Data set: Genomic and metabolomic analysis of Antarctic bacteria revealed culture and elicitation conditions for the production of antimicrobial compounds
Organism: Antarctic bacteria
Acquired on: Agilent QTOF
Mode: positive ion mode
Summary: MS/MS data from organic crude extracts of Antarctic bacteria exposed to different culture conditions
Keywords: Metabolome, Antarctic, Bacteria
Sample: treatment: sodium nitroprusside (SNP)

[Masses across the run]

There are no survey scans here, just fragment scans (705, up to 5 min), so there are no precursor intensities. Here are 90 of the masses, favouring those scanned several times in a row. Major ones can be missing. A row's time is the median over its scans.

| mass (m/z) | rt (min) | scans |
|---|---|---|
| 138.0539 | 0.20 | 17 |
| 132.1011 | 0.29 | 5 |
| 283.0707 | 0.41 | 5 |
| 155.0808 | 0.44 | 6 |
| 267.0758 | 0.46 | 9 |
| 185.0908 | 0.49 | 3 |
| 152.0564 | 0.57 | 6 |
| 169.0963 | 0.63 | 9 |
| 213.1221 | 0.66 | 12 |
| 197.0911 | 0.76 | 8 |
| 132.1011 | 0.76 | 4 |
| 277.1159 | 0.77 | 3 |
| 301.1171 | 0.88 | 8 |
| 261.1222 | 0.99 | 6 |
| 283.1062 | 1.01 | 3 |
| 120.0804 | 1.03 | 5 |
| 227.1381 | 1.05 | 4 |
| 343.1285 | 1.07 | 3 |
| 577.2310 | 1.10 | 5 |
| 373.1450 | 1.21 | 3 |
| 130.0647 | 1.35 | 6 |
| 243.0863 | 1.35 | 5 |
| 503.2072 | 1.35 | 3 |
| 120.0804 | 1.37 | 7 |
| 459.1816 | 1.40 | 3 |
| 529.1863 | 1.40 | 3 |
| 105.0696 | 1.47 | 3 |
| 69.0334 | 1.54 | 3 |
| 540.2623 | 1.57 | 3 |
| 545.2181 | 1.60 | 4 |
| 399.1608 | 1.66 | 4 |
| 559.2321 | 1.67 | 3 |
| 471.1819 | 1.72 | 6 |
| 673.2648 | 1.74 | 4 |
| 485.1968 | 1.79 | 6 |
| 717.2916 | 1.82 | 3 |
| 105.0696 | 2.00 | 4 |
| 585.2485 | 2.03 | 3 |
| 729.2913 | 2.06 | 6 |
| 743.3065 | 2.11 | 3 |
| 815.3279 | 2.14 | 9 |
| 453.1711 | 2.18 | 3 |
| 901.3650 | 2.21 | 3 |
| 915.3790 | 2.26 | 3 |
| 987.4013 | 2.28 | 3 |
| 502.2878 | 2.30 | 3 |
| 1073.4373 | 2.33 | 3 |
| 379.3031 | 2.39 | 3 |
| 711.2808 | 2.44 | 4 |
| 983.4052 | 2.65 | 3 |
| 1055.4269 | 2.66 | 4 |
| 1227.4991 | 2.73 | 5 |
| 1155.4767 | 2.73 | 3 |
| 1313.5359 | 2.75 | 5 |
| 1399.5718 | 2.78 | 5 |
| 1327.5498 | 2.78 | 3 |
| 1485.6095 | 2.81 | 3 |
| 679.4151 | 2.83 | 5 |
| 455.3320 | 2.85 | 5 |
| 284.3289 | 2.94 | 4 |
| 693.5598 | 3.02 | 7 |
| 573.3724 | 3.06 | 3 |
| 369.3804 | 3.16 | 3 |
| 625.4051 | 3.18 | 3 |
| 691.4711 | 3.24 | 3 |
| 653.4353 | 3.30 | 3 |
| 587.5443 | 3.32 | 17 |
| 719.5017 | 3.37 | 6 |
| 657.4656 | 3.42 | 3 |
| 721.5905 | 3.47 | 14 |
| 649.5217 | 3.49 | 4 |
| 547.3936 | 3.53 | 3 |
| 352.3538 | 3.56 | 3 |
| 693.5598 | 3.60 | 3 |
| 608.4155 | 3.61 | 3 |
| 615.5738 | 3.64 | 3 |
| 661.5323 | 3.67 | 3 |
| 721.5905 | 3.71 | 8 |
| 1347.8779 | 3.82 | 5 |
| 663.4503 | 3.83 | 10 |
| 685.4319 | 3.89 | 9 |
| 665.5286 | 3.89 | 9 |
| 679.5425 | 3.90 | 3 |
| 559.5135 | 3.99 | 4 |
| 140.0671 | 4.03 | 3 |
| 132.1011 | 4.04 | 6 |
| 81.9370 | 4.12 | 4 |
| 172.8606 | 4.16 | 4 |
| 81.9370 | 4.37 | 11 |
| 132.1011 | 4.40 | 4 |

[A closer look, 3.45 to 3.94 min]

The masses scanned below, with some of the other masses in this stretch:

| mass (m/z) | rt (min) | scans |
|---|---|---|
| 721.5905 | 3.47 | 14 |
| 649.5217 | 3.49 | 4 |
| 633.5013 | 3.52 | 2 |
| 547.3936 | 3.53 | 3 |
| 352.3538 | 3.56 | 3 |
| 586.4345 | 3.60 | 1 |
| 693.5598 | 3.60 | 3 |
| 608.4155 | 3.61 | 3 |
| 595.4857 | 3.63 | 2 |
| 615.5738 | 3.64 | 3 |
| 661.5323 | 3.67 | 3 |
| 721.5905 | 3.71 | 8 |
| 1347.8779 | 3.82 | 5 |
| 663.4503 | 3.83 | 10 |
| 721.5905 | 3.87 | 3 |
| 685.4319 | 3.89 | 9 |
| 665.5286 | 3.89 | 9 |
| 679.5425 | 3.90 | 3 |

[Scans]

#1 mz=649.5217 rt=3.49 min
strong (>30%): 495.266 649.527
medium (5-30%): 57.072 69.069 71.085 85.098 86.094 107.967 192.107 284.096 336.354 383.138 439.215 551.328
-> Low-mass fragments fit 71.085 C5H11+, 69.069 C5H9+. No confident formula. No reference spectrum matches.

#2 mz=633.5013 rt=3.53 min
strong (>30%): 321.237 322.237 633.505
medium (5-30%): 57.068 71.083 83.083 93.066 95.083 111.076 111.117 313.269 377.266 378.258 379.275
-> [M+H]+ of C34H68N2O8; probably rhizochalin, CC(N)C(O)CCCCCCCC(=O)CCCCCCCCCCCCCCC(OC1OC(CO)C(O)C(O)C1O)C(C)N or a near isomer. (p = 0.70).
Peak formulas, by exact mass: 633.505 precursor | 379.275 C18H39N2O6+ | 377.266 C18H37N2O6+ | 322.237 C19H32NO3+ | 321.237 C15H33N2O5+ | 111.117 C8H15+ | 93.066 C2H9N2O2+

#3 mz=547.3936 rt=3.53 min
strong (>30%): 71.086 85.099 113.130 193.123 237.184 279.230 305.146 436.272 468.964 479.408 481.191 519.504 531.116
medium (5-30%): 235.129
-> Tentative composition C33H55O6+. A better scan would help confirm this.

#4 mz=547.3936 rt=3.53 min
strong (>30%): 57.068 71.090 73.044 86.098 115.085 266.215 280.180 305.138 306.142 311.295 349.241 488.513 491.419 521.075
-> Low-mass fragments fit 115.085 C5H11N2O+, 86.098 C5H12N+, 57.068 C4H9+. Commonly read as 86.098 (leucine or isoleucine immonium), though other structures fit. No confident formula. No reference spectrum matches.

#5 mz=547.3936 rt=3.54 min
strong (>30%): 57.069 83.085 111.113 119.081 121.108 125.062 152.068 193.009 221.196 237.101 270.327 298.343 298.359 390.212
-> Tentative composition C33H55O6+. A better scan would help confirm this. Much of the strong signal is not assigned to this ion.

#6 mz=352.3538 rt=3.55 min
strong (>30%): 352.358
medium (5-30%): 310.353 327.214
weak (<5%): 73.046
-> The ion is C23H46NO+. A better scan would help confirm this.

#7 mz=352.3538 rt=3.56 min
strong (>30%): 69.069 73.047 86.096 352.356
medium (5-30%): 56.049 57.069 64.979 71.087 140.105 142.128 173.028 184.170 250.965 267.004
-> Ion C23H46NO+, likely [M+H]+ of C23H45NO; structure open. (p = 0.90). Class: Piperidines. A better scan would help confirm this.
Peak formulas, by exact mass: 352.356 precursor | 184.170 C11H22NO+ (loss of C12H24) | 140.105 C8H14NO+ | 86.096 C5H12N+ | 71.087 C5H11+ | 69.069 C5H9+ | 57.069 C4H9+ | 56.049 C3H6N+
Candidates for C23H45NO [M+H]+, with the chance of each: 1-piperidin-1-yloctadecan-1-one, CCCCCCCCCCCCCCCCCC(=O)N1CCCCC1 (in silico) (12%) | none of these (88%)

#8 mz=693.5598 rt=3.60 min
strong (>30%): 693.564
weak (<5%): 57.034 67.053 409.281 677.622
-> Ion C40H78NaO7+, likely [M+Na]+ of C40H78O7; structure open. A better scan would help confirm this. (p = 0.74).
Peak formulas, by exact mass: 693.564 precursor | 67.053 C5H7+ | 57.034 C3H5O+

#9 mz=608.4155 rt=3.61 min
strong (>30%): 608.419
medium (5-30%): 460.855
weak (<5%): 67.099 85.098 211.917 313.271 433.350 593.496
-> Tentative composition C36H60NNaO3P+. This ion alone may not settle the call.

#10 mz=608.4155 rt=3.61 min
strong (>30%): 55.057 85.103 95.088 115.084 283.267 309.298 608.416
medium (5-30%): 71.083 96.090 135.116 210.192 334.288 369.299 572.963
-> Tentative composition C36H60NNaO3P+. This ion alone may not settle the call. Much of the strong signal is not assigned to this ion.

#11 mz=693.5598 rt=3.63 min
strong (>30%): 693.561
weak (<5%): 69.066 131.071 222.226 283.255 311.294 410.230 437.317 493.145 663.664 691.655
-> Tentative composition C40H78NaO7+. A better scan would help confirm this.

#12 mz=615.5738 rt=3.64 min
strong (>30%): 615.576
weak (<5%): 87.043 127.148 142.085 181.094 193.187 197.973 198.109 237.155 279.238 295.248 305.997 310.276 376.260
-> Low-mass fragments fit 127.148 C9H19+, 87.043 C4H7O2+. No confident formula. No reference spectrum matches.

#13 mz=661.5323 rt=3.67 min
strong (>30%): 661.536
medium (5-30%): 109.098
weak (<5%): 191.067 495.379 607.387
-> Tentative composition C39H74NaO6+. A better scan would help confirm this. (p = 0.74).
Peak formulas, by exact mass: 661.536 precursor | 191.067 C9H12NaO3+

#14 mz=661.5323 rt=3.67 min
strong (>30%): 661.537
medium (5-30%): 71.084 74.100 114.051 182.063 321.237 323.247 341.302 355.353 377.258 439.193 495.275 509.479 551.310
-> Tentative composition C39H74NaO6+. A better scan would help confirm this.

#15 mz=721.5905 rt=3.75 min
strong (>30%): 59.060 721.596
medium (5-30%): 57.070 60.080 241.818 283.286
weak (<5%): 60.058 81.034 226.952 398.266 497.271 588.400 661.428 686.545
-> Low-mass fragments fit 81.034 C5H5O+, 60.080 C3H10N+, 59.060 C2H7N2+, 57.070 C4H9+. No confident formula. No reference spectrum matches.

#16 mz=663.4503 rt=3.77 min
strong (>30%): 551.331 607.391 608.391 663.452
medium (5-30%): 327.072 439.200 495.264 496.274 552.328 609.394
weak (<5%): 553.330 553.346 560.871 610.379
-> [M+H]+, C42H63O4P, C(C)(C)(C)c1cc(C(C)(C)C)ccc1OP(=O)(Oc1ccc(C(C)(C)C)cc1C(C)(C)C)Oc1ccc(C(C)(C)C)cc1C(C)(C)C, Tris(2,4-di-tert-butylphenyl)phosphate [level 2]. Belongs to Organic acids and derivatives > Organic phosphoric acids and derivatives.
Peak formulas, by exact mass: 663.452 precursor | 607.391 C38H56O4P+ (loss of C4H8) | 551.331 C34H48O4P+ (loss of C8H16) | 495.264 C30H40O4P+ (loss of C12H24) | 439.200 C26H32O4P+

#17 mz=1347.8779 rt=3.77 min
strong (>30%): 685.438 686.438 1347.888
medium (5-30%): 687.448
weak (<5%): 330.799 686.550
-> Elutes with scan 16, and the two masses fit one molecule, C42H63O4P, as [M+H]+ there and [2M+Na]+ here. The ion is then C84H126NaO8P2+.

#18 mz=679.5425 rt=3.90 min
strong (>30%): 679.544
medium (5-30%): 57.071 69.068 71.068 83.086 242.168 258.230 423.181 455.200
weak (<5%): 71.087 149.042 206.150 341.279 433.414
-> Low-mass fragments fit 83.086 C6H11+, 71.087 C5H11+, 57.071 C4H9+. No confident formula. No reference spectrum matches.

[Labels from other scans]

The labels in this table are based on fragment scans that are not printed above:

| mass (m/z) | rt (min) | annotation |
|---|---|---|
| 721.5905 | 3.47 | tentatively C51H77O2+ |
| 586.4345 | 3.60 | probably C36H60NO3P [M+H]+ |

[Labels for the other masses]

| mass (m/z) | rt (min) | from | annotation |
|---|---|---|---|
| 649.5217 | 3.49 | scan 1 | unassigned |
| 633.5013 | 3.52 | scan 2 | likely rhizochalin or an isomer, C34H68N2O8 [M+H]+ |
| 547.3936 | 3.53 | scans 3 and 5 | tentatively C33H55O6+ |
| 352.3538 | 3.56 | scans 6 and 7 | probably C23H45NO [M+H]+ |
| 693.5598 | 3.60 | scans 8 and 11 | probably C40H78O7 [M+Na]+ |
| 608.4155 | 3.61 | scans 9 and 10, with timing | probably [M+Na]+ of the molecule that gives 586.4345 (C36H60NO3P) |
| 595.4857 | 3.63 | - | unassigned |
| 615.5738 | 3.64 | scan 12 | unassigned |
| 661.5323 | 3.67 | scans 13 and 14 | tentatively C39H74NaO6+ |
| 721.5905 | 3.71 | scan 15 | unassigned |
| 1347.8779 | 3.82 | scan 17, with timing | probably [2M+Na]+ of the molecule that gives 663.4503 (putatively Tris(2,4-di-tert-butylphenyl)phosphate), usually a lab contaminant |
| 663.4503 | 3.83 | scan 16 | putatively Tris(2,4-di-tert-butylphenyl)phosphate, C42H63O4P [M+H]+, usually a lab contaminant |
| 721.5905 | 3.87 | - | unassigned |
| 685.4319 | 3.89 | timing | probably [M+Na]+ of the molecule that gives 663.4503 (putatively Tris(2,4-di-tert-butylphenyl)phosphate), usually a lab contaminant |
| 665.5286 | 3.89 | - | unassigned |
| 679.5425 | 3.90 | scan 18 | unassigned |

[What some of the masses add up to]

- At 3.60 min, 2 masses probably come from one molecule, C36H60NO3P: 586.4345 [M+H]+ and 608.4155 [M+Na]+.
- At 3.83 min, 3 masses probably come from one molecule, putatively Tris(2,4-di-tert-butylphenyl)phosphate (C42H63O4P), usually a lab contaminant: 663.4503 [M+H]+, 685.4319 [M+Na]+ and 1347.8779 [2M+Na]+.